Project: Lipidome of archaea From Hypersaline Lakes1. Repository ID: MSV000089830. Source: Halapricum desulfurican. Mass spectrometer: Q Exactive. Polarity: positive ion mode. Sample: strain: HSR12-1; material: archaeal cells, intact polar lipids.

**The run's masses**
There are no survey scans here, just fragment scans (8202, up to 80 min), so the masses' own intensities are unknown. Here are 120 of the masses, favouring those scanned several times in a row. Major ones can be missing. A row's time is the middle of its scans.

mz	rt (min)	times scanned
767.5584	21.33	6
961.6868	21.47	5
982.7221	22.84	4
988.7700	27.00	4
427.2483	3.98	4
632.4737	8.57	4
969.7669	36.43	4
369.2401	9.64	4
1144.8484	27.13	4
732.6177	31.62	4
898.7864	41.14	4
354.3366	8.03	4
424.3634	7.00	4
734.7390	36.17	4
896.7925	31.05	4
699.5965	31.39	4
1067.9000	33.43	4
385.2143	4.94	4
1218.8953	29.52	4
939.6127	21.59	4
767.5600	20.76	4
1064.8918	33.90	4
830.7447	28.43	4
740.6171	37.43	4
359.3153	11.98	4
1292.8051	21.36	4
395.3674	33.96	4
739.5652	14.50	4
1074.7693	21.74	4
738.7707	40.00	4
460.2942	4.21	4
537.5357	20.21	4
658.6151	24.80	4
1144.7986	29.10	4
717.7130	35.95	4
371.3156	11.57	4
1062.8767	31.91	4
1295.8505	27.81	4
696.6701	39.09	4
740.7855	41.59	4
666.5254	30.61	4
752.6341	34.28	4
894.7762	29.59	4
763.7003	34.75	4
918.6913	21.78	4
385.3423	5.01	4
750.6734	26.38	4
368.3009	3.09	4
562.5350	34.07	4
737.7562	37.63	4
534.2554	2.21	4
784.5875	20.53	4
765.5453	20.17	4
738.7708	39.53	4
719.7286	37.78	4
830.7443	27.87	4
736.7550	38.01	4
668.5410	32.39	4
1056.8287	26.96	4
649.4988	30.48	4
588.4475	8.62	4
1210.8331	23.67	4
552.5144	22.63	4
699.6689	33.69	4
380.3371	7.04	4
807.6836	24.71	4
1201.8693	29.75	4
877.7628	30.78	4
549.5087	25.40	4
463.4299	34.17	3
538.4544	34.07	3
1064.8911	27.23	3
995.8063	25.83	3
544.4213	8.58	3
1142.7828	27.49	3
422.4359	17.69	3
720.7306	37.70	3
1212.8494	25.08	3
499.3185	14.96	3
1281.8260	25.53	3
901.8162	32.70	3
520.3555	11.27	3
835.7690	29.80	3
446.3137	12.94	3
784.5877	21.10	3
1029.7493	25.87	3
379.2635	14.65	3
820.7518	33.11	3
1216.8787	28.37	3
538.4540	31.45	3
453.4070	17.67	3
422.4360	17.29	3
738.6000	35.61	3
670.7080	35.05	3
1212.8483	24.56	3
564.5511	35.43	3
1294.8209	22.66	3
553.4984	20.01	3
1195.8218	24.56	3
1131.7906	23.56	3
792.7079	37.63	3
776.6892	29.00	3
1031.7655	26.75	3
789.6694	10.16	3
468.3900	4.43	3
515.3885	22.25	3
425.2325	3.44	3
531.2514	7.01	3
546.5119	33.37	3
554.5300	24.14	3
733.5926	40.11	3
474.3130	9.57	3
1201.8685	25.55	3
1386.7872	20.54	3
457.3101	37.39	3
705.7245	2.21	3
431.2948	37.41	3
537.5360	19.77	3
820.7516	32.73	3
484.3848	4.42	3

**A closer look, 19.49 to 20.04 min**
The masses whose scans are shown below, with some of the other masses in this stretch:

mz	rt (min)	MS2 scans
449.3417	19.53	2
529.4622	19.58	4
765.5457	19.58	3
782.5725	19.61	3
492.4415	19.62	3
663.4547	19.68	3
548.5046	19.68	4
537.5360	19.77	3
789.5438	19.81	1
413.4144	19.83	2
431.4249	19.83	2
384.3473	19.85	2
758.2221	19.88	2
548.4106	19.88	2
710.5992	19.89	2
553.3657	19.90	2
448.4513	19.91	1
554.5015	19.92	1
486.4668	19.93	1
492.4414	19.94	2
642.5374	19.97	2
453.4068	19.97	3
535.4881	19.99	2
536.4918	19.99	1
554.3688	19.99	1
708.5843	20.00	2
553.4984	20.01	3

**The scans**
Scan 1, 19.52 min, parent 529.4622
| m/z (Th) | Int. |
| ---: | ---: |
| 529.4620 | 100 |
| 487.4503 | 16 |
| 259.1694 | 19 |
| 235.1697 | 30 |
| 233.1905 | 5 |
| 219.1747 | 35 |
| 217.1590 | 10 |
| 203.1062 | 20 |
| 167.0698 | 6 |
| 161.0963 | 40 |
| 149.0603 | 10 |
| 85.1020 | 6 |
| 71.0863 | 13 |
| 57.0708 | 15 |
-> Best ion formula, uncertain: C35H61O3+. Estimated probability 0.69.
Peaks: m/z 57.0708 C4H9+; m/z 71.0863 C5H11+; m/z 85.1020 C6H13+; m/z 149.0603 C9H9O2+; m/z 161.0963 C11H13O+; m/z 217.1590 C15H21O+; m/z 219.1747 C15H23O+; m/z 233.1905 C16H25O+; m/z 235.1697 C15H23O2+; m/z 529.4620 C35H61O3+ precursor

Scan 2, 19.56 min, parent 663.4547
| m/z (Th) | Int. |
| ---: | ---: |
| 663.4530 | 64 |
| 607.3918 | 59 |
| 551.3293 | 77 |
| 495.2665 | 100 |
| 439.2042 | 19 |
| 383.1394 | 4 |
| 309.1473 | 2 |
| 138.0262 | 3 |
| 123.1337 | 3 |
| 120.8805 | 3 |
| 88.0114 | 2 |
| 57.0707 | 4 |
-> [M+H]+ of C42H63O4P, probably Tris(2,4-di-tert-butylphenyl)phosphate, CC(C)(C)c1ccc(OP(=O)(Oc2ccc(C(C)(C)C)cc2C(C)(C)C)Oc2ccc(C(C)(C)C)cc2C(C)(C)C)c(C(C)(C)C)c1.

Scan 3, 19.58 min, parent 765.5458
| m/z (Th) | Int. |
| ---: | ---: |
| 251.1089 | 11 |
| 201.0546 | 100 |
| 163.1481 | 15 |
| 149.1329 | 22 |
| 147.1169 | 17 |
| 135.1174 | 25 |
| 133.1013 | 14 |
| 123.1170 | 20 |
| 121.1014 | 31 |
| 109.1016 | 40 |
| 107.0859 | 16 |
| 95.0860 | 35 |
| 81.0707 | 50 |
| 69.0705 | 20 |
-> Best ion formula, uncertain: C51H73O5+. This ion alone may not settle the call. Estimated probability 0.89.
Peaks: m/z 69.0705 C5H9+; m/z 81.0707 C6H9+; m/z 95.0860 C7H11+; m/z 107.0859 C8H11+; m/z 109.1016 C8H13+; m/z 121.1014 C9H13+; m/z 123.1170 C9H15+; m/z 133.1013 C10H13+; m/z 135.1174 C10H15+; m/z 147.1169 C11H15+; m/z 149.1329 C11H17+; m/z 163.1481 C12H19+; m/z 201.0546 C12H9O3+

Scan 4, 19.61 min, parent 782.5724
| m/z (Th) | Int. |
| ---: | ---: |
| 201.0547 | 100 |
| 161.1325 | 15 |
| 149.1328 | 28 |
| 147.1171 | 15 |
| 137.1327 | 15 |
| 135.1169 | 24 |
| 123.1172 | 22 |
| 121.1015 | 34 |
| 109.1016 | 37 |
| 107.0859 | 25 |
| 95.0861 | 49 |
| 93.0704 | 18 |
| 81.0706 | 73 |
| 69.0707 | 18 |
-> Ion C51H76NO5+, likely [M+NH4]+ of C51H72O5; structure open. Estimated probability 0.93. Likely class: Prenol lipids.
Peaks: m/z 69.0707 C5H9+; m/z 81.0706 C6H9+; m/z 93.0704 C7H9+; m/z 95.0861 C7H11+; m/z 107.0859 C8H11+; m/z 109.1016 C8H13+; m/z 121.1015 C9H13+; m/z 123.1172 C9H15+; m/z 135.1169 C10H15+; m/z 137.1327 C10H17+; m/z 147.1171 C11H15+; m/z 149.1328 C11H17+; m/z 161.1325 C12H17+; m/z 201.0547 C12H9O3+

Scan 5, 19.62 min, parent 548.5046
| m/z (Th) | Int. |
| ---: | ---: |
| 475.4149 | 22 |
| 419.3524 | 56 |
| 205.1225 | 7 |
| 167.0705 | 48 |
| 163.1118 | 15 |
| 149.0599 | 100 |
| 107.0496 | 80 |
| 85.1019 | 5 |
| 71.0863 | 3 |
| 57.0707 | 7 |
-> Likely Irganox 1076, CCCCCCCCCCCCCCCCCCOC(=O)CCc1cc(C(C)(C)C)c(O)c(C(C)(C)C)c1 or a close isomer (C35H62O3, [M+NH4]+). Estimated probability 0.73. Likely class: Fatty Acyls.
Peaks: m/z 57.0707 C4H9+; m/z 85.1019 C6H13+; m/z 107.0496 C7H7O+; m/z 149.0599 C9H9O2+; m/z 163.1118 C11H15O+; m/z 167.0705 C9H11O3+; m/z 205.1225 C13H17O2+

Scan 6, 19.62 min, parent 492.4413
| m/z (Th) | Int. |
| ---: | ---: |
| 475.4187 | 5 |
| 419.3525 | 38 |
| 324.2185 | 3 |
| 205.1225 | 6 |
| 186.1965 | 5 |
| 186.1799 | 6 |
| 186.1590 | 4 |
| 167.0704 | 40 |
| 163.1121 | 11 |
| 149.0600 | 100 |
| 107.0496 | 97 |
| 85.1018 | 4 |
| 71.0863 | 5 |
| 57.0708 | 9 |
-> [M+NH4]+ of C31H54O3; a weak lead is octadecyl 3-(3-tert-butyl-4-hydroxyphenyl)propanoate, CCCCCCCCCCCCCCCCCCOC(=O)CCc1ccc(O)c(C(C)(C)C)c1 or something close to it. Estimated probability 0.52. Likely class: Fatty Acyls.
Peaks: m/z 57.0708 C4H9+; m/z 71.0863 C5H11+; m/z 85.1018 C6H13+; m/z 107.0496 C7H7O+; m/z 149.0600 C9H9O2+; m/z 163.1121 C11H15O+; m/z 167.0704 C9H11O3+; m/z 205.1225 C13H17O2+
Chance of each structure for C31H54O3 [M+NH4]+: octadecyl 3-(3-tert-butyl-4-hydroxyphenyl)propanoate, CCCCCCCCCCCCCCCCCCOC(=O)CCc1ccc(O)c(C(C)(C)C)c1 41%; tetradecyl 3-(3,5-ditert-butyl-4-hydroxyphenyl)propanoate, CCCCCCCCCCCCCCOC(=O)CCc1cc(C(C)(C)C)c(O)c(C(C)(C)C)c1 4%; not listed 55%

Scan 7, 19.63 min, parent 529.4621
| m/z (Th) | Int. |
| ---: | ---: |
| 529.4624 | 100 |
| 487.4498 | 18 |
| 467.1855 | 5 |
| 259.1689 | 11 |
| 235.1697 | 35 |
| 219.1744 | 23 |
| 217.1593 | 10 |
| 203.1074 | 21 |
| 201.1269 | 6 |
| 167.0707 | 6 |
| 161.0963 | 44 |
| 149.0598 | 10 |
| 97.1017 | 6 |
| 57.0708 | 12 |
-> Best ion formula, uncertain: C35H61O3+. Estimated probability 0.61.
Peaks: m/z 57.0708 C4H9+; m/z 97.1017 C7H13+; m/z 149.0598 C9H9O2+; m/z 161.0963 C11H13O+; m/z 167.0707 C9H11O3+; m/z 203.1074 C13H15O2+; m/z 217.1593 C15H21O+; m/z 235.1697 C15H23O2+; m/z 529.4624 C35H61O3+ precursor

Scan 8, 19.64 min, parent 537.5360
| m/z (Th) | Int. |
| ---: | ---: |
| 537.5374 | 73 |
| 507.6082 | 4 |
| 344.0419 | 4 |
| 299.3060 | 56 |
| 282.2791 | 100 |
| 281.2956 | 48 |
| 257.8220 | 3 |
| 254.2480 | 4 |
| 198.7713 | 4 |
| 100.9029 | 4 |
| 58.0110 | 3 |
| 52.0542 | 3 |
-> The ion is C34H69N2O2+.

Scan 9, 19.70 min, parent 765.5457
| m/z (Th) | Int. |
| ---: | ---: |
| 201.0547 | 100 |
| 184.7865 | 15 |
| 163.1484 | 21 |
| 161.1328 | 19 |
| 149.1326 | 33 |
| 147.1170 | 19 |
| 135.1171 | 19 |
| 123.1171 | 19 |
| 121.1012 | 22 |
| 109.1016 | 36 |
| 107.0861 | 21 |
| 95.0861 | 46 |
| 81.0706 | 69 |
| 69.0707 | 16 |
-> Comes out with scan 4, and the two masses fit one molecule, C51H72O5, as [M+NH4]+ there and [M+H]+ here. That would make the ion C51H73O5+.
Peaks: m/z 69.0707 C5H9+; m/z 81.0706 C6H9+; m/z 95.0861 C7H11+; m/z 107.0861 C8H11+; m/z 109.1016 C8H13+; m/z 121.1012 C9H13+; m/z 123.1171 C9H15+; m/z 135.1171 C10H15+; m/z 147.1170 C11H15+; m/z 149.1326 C11H17+; m/z 161.1328 C12H17+; m/z 163.1484 C12H19+; m/z 201.0547 C12H9O3+

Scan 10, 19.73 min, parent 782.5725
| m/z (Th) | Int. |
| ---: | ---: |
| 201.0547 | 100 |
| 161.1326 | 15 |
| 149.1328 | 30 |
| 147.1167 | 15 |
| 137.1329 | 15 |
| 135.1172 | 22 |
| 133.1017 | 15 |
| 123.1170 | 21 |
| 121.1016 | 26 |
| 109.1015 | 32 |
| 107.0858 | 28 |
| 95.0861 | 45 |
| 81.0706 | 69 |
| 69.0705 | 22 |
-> Ion C51H76NO5+, likely [M+NH4]+ of C51H72O5; structure open. Estimated probability 0.93. Likely class: Prenol lipids.
Peaks: m/z 69.0705 C5H9+; m/z 81.0706 C6H9+; m/z 95.0861 C7H11+; m/z 107.0858 C8H11+; m/z 109.1015 C8H13+; m/z 121.1016 C9H13+; m/z 123.1170 C9H15+; m/z 133.1017 C10H13+; m/z 135.1172 C10H15+; m/z 137.1329 C10H17+; m/z 147.1167 C11H15+; m/z 149.1328 C11H17+; m/z 161.1326 C12H17+; m/z 201.0547 C12H9O3+

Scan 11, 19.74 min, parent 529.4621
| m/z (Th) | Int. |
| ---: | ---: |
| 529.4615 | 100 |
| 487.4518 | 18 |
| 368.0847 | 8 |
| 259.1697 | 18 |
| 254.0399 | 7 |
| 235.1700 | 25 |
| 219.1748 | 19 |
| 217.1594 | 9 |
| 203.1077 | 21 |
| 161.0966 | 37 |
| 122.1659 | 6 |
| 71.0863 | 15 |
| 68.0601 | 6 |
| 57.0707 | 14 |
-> Best ion formula, uncertain: C35H61O3+. Estimated probability 0.61.
Peaks: m/z 57.0707 C4H9+; m/z 71.0863 C5H11+; m/z 161.0966 C11H13O+; m/z 203.1077 C13H15O2+; m/z 217.1594 C15H21O+; m/z 219.1748 C15H23O+; m/z 235.1700 C15H23O2+; m/z 259.1697 C17H23O2+; m/z 487.4518 C33H59O2+ (C2H2O lost); m/z 529.4615 C35H61O3+ precursor

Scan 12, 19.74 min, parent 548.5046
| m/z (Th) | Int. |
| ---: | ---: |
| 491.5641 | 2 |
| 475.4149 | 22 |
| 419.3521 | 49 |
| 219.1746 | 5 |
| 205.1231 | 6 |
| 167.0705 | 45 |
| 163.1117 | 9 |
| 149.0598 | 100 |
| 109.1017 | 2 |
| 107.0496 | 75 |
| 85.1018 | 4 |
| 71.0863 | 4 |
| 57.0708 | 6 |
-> Likely Irganox 1076, CCCCCCCCCCCCCCCCCCOC(=O)CCc1cc(C(C)(C)C)c(O)c(C(C)(C)C)c1 or a close isomer (C35H62O3, [M+NH4]+). Estimated probability 0.73. Likely class: Fatty Acyls.
Peaks: m/z 57.0708 C4H9+; m/z 71.0863 C5H11+; m/z 107.0496 C7H7O+; m/z 149.0598 C9H9O2+; m/z 163.1117 C11H15O+; m/z 167.0705 C9H11O3+; m/z 205.1231 C13H17O2+; m/z 219.1746 C15H23O+

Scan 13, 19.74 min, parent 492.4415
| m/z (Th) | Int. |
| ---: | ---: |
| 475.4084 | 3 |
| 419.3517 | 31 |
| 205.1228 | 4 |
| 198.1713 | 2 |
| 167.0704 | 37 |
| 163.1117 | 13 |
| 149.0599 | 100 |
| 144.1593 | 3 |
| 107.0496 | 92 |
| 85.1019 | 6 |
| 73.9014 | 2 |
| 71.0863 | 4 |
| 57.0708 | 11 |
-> [M+NH4]+ of C31H54O3; a weak lead is octadecyl 3-(3-tert-butyl-4-hydroxyphenyl)propanoate, CCCCCCCCCCCCCCCCCCOC(=O)CCc1ccc(O)c(C(C)(C)C)c1 or something close to it. Estimated probability 0.52.
Peaks: m/z 57.0708 C4H9+; m/z 71.0863 C5H11+; m/z 85.1019 C6H13+; m/z 107.0496 C7H7O+; m/z 149.0599 C9H9O2+; m/z 163.1117 C11H15O+; m/z 167.0704 C9H11O3+; m/z 205.1228 C13H17O2+
Chance of each structure for C31H54O3 [M+NH4]+: octadecyl 3-(3-tert-butyl-4-hydroxyphenyl)propanoate, CCCCCCCCCCCCCCCCCCOC(=O)CCc1ccc(O)c(C(C)(C)C)c1 41%; tetradecyl 3-(3,5-ditert-butyl-4-hydroxyphenyl)propanoate, CCCCCCCCCCCCCCOC(=O)CCc1cc(C(C)(C)C)c(O)c(C(C)(C)C)c1 4%; not listed 55%

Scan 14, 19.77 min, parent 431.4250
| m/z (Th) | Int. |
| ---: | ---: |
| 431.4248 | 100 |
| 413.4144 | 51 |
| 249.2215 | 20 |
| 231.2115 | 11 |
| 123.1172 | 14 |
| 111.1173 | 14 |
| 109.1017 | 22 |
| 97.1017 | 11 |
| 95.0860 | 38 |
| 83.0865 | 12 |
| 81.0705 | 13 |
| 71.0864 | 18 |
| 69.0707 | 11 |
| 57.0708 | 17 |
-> Best ion formula, uncertain: C30H55O+. Estimated probability 0.69.
Peaks: m/z 57.0708 C4H9+; m/z 69.0707 C5H9+; m/z 71.0864 C5H11+; m/z 81.0705 C6H9+; m/z 83.0865 C6H11+; m/z 95.0860 C7H11+; m/z 97.1017 C7H13+; m/z 109.1017 C8H13+; m/z 111.1173 C8H15+; m/z 123.1172 C9H15+; m/z 231.2115 C17H27+; m/z 249.2215 C17H29O+; m/z 431.4248 C30H55O+ precursor

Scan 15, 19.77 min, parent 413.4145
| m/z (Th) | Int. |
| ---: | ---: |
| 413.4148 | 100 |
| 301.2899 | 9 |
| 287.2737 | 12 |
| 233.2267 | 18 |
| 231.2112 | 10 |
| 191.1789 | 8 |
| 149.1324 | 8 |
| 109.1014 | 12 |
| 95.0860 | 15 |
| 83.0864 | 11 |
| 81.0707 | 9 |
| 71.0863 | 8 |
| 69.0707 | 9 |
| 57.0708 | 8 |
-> Best ion formula, uncertain: C30H53+. Estimated probability 0.59.
Peaks: m/z 57.0708 C4H9+; m/z 69.0707 C5H9+; m/z 71.0863 C5H11+; m/z 81.0707 C6H9+; m/z 83.0864 C6H11+; m/z 95.0860 C7H11+; m/z 109.1014 C8H13+; m/z 149.1324 C11H17+; m/z 231.2112 C17H27+; m/z 233.2267 C17H29+; m/z 287.2737 C21H35+; m/z 301.2899 C22H37+; m/z 413.4148 C30H53+ precursor

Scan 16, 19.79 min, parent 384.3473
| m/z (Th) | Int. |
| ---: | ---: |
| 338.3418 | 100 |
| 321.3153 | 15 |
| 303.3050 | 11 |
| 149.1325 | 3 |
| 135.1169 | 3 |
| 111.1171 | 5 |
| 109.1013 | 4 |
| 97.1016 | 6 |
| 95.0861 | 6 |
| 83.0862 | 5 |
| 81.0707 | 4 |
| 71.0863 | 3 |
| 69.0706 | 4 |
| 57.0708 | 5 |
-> The ion is C23H46NO3+.

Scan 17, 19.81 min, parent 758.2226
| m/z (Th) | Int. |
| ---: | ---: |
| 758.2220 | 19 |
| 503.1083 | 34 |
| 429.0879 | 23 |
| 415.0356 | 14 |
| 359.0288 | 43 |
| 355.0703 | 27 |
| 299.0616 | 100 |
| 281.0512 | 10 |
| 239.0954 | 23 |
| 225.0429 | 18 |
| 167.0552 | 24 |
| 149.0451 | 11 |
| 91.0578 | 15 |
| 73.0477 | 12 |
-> Reads as siloxane background ion. Estimated probability 0.95.

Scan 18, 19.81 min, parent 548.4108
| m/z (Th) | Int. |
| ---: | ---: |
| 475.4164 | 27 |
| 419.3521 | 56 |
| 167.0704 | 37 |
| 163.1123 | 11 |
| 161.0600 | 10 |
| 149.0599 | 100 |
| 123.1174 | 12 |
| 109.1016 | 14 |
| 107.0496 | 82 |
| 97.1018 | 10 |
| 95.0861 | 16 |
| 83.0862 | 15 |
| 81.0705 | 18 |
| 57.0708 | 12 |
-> Fragments with one fitting formula: 163.1123 C11H15O+, 123.1174 C9H15+, 109.1016 C8H13+, 107.0496 C7H7O+, 97.1018 C7H13+, 95.0861 C7H11+, 83.0862 C6H11+, 81.0705 C6H9+.

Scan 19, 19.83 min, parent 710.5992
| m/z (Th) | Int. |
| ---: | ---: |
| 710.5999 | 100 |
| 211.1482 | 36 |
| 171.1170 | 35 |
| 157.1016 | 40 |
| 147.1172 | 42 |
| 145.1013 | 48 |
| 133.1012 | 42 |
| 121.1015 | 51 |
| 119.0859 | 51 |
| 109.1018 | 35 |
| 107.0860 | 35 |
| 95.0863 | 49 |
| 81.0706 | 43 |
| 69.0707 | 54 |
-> Fragments with one fitting formula: 157.1016 C12H13+, 147.1172 C11H15+, 121.1015 C9H13+, 119.0859 C9H11+, 109.1018 C8H13+, 107.0860 C8H11+, 95.0863 C7H11+, 81.0706 C6H9+.

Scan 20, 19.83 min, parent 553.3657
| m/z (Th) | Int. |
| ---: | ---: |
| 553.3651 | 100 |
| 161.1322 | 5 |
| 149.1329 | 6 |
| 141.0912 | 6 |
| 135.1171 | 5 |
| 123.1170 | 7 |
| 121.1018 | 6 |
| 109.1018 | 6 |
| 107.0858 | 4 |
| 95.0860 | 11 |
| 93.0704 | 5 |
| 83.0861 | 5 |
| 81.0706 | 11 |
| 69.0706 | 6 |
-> Fragments with one fitting formula: 149.1329 C11H17+, 135.1171 C10H15+, 123.1170 C9H15+, 121.1018 C9H13+, 109.1018 C8H13+, 107.0858 C8H11+, 95.0860 C7H11+, 93.0704 C7H9+, 83.0861 C6H11+, 81.0706 C6H9+, 69.0706 C5H9+.

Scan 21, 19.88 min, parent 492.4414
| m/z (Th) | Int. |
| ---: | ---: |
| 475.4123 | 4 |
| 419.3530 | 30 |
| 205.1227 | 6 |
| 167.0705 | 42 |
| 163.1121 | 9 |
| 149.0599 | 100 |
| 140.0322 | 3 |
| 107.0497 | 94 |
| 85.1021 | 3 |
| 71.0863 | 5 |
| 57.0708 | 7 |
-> [M+NH4]+ of C31H54O3; a weak lead is octadecyl 3-(3-tert-butyl-4-hydroxyphenyl)propanoate, CCCCCCCCCCCCCCCCCCOC(=O)CCc1ccc(O)c(C(C)(C)C)c1 or something close to it. Estimated probability 0.52. Likely class: Fatty Acyls.
Peaks: m/z 57.0708 C4H9+; m/z 71.0863 C5H11+; m/z 107.0497 C7H7O+; m/z 149.0599 C9H9O2+; m/z 163.1121 C11H15O+; m/z 167.0705 C9H11O3+; m/z 205.1227 C13H17O2+; m/z 419.3530 C27H47O3+ (C4H11N lost)
Chance of each structure for C31H54O3 [M+NH4]+: octadecyl 3-(3-tert-butyl-4-hydroxyphenyl)propanoate, CCCCCCCCCCCCCCCCCCOC(=O)CCc1ccc(O)c(C(C)(C)C)c1 41%; tetradecyl 3-(3,5-ditert-butyl-4-hydroxyphenyl)propanoate, CCCCCCCCCCCCCCOC(=O)CCc1cc(C(C)(C)C)c(O)c(C(C)(C)C)c1 4%; not listed 55%

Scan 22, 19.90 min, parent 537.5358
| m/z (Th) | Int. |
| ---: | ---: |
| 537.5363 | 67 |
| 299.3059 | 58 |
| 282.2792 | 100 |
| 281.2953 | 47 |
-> The ion is C34H69N2O2+.

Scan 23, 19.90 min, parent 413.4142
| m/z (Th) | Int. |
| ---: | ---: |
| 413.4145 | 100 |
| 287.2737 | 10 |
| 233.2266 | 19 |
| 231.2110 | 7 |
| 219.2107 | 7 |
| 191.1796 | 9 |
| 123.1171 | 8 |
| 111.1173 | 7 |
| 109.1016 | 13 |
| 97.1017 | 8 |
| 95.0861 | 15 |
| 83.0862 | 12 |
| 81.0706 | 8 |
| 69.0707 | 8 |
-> Best ion formula, uncertain: C30H53+. Estimated probability 0.59.
Peaks: m/z 69.0707 C5H9+; m/z 81.0706 C6H9+; m/z 83.0862 C6H11+; m/z 95.0861 C7H11+; m/z 97.1017 C7H13+; m/z 109.1016 C8H13+; m/z 111.1173 C8H15+; m/z 123.1171 C9H15+; m/z 191.1796 C14H23+; m/z 231.2110 C17H27+; m/z 233.2266 C17H29+; m/z 413.4145 C30H53+ precursor

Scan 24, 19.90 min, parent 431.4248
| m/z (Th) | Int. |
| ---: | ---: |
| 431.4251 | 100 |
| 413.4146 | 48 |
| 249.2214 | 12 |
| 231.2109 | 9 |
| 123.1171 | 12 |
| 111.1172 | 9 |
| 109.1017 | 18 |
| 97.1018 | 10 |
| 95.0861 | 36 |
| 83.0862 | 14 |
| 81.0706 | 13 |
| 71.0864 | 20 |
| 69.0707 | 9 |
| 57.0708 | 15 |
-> Best ion formula, uncertain: C30H55O+. Estimated probability 0.69.
Peaks: m/z 57.0708 C4H9+; m/z 69.0707 C5H9+; m/z 71.0864 C5H11+; m/z 81.0706 C6H9+; m/z 83.0862 C6H11+; m/z 95.0861 C7H11+; m/z 97.1018 C7H13+; m/z 109.1017 C8H13+; m/z 111.1172 C8H15+; m/z 123.1171 C9H15+; m/z 231.2109 C17H27+; m/z 431.4251 C30H55O+ precursor

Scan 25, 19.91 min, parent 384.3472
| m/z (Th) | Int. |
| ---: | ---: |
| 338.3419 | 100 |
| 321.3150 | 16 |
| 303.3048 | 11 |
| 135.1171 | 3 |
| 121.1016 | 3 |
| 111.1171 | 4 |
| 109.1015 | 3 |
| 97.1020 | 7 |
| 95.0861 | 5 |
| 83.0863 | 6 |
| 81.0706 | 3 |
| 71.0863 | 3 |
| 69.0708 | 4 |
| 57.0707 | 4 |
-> The ion is C23H46NO3+.

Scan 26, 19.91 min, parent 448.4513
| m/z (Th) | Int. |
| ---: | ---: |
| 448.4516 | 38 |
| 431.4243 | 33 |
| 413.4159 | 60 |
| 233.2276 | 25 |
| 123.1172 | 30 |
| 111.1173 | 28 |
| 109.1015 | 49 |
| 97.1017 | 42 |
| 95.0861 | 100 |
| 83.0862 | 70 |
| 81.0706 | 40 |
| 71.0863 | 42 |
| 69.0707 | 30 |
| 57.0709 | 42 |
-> Best ion formula, uncertain: C30H58NO+. Estimated probability 0.71.
Peaks: m/z 57.0709 C4H9+; m/z 69.0707 C5H9+; m/z 71.0863 C5H11+; m/z 81.0706 C6H9+; m/z 83.0862 C6H11+; m/z 95.0861 C7H11+; m/z 97.1017 C7H13+; m/z 109.1015 C8H13+; m/z 111.1173 C8H15+; m/z 123.1172 C9H15+; m/z 233.2276 C17H29+; m/z 413.4159 C30H53+ (H2O + NH3 lost); m/z 448.4516 C30H58NO+ precursor

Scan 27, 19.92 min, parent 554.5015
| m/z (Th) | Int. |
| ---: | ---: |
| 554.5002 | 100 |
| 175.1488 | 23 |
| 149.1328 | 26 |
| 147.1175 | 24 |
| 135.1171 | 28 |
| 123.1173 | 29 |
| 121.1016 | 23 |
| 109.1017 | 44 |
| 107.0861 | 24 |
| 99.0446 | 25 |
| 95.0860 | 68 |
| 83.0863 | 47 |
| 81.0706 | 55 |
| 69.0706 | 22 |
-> Fragments with one fitting formula: 149.1328 C11H17+, 147.1175 C11H15+, 135.1171 C10H15+, 123.1173 C9H15+, 121.1016 C9H13+, 109.1017 C8H13+, 107.0861 C8H11+, 99.0446 C5H7O2+, 95.0860 C7H11+, 83.0863 C6H11+, 81.0706 C6H9+, 69.0706 C5H9+.

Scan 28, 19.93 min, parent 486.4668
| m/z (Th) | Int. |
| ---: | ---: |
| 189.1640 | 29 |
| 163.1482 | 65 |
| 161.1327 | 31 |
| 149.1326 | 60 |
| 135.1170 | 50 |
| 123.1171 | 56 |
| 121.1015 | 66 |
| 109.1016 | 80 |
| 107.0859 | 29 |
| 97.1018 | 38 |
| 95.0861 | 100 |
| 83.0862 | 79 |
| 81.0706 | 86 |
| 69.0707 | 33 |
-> Best ion formula, uncertain: C33H60NO+. Estimated probability 0.55.
Peaks: m/z 69.0707 C5H9+; m/z 81.0706 C6H9+; m/z 83.0862 C6H11+; m/z 95.0861 C7H11+; m/z 97.1018 C7H13+; m/z 107.0859 C8H11+; m/z 109.1016 C8H13+; m/z 121.1015 C9H13+; m/z 123.1171 C9H15+; m/z 135.1170 C10H15+; m/z 149.1326 C11H17+; m/z 161.1327 C12H17+; m/z 163.1482 C12H19+; m/z 189.1640 C14H21+

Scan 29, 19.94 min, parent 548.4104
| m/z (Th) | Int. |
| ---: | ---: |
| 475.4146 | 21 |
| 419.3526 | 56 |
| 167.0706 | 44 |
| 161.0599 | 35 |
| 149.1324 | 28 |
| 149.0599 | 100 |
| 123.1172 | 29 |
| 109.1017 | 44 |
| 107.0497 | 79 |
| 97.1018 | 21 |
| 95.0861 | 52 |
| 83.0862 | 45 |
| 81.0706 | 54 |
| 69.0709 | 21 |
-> Fragments with one fitting formula: 123.1172 C9H15+, 109.1017 C8H13+, 107.0497 C7H7O+, 97.1018 C7H13+, 95.0861 C7H11+, 83.0862 C6H11+, 81.0706 C6H9+.

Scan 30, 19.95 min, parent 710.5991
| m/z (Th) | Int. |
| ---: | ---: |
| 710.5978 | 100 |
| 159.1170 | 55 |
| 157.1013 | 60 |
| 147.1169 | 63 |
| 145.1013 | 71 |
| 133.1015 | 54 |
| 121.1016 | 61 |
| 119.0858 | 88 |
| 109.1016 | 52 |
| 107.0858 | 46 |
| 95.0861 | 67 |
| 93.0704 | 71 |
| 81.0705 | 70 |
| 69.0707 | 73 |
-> Fragments with one fitting formula: 133.1015 C10H13+, 121.1016 C9H13+, 119.0858 C9H11+, 109.1016 C8H13+, 107.0858 C8H11+, 95.0861 C7H11+, 93.0704 C7H9+, 81.0705 C6H9+, 69.0707 C5H9+.

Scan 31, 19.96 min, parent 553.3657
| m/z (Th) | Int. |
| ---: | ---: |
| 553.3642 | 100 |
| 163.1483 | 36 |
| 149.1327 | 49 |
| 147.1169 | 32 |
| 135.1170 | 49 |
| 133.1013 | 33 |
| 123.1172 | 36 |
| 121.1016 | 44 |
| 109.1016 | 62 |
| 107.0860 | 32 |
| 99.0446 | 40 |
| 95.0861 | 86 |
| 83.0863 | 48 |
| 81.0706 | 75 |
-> Ion C33H49N2O5+; neutral C33H48N2O5, RDBE 11; structure open.
Peaks: m/z 81.0706 C6H9+; m/z 83.0863 C6H11+; m/z 95.0861 C7H11+; m/z 99.0446 C5H7O2+; m/z 107.0860 C8H11+; m/z 109.1016 C8H13+; m/z 121.1016 C9H13+; m/z 123.1172 C9H15+; m/z 133.1013 C10H13+; m/z 135.1170 C10H15+; m/z 147.1169 C11H15+; m/z 149.1327 C11H17+; m/z 163.1483 C12H19+; m/z 553.3642 C33H49N2O5+ precursor

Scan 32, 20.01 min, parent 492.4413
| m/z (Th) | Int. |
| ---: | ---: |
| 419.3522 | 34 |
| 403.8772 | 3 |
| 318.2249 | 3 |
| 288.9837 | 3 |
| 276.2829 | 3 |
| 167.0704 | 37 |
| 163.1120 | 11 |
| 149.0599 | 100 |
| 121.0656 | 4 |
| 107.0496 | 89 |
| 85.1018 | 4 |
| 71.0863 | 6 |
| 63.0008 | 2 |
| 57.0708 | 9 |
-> [M+NH4]+ of C31H54O3; a weak lead is octadecyl 3-(3-tert-butyl-4-hydroxyphenyl)propanoate, CCCCCCCCCCCCCCCCCCOC(=O)CCc1ccc(O)c(C(C)(C)C)c1 or something close to it. Estimated probability 0.52. Likely class: Fatty Acyls.
Peaks: m/z 57.0708 C4H9+; m/z 71.0863 C5H11+; m/z 107.0496 C7H7O+; m/z 121.0656 C8H9O+; m/z 149.0599 C9H9O2+; m/z 163.1120 C11H15O+; m/z 167.0704 C9H11O3+
Chance of each structure for C31H54O3 [M+NH4]+: octadecyl 3-(3-tert-butyl-4-hydroxyphenyl)propanoate, CCCCCCCCCCCCCCCCCCOC(=O)CCc1ccc(O)c(C(C)(C)C)c1 41%; tetradecyl 3-(3,5-ditert-butyl-4-hydroxyphenyl)propanoate, CCCCCCCCCCCCCCOC(=O)CCc1cc(C(C)(C)C)c(O)c(C(C)(C)C)c1 4%; not listed 55%

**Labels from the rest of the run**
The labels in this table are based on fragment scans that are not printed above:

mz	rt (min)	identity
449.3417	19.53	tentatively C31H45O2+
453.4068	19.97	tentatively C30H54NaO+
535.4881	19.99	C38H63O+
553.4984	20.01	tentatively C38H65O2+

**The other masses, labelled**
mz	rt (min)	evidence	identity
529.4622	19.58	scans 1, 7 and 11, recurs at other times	tentatively C35H61O3+ (perhaps background, or a peak's tail)
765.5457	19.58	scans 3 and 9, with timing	probably [M+H]+ of the molecule that gives 782.5725 (C51H72O5)
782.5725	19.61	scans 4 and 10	probably C51H72O5 [M+NH4]+
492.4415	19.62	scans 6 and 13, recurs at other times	tentatively octadecyl 3-(3-tert-butyl-4-hydroxyphenyl)propanoate or an isomer, C31H54O3 [M+NH4]+, usually a lab contaminant (perhaps background, or a peak's tail)
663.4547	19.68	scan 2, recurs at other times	likely Tris(2,4-di-tert-butylphenyl)phosphate, C42H63O4P [M+H]+, usually a lab contaminant (perhaps background, or a peak's tail)
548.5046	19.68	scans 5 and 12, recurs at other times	likely Irganox 1076 or an isomer, C35H62O3 [M+NH4]+, usually a lab contaminant (perhaps background, or a peak's tail)
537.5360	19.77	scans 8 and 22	probably C34H69N2O2+
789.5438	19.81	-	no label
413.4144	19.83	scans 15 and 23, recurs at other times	tentatively C30H53+ (perhaps background, or a peak's tail)
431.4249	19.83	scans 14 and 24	tentatively C30H55O+
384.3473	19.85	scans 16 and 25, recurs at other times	probably C23H46NO3+ (perhaps background, or a peak's tail)
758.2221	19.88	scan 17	probably a siloxane background ion
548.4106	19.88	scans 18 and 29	no label
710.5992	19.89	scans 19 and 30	no label
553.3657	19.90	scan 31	C33H49N2O5+
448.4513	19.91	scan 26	tentatively C30H58NO+
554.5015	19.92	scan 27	no label
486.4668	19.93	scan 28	tentatively C33H60NO+
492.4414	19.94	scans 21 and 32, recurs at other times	tentatively octadecyl 3-(3-tert-butyl-4-hydroxyphenyl)propanoate or an isomer, C31H54O3 [M+NH4]+, usually a lab contaminant (perhaps background, or a peak's tail)
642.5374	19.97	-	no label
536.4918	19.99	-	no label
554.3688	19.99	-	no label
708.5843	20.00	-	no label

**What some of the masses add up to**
- At 19.61 min, 2 masses probably come from one molecule, C51H72O5: 782.5725 [M+NH4]+ and 765.5457 [M+H]+.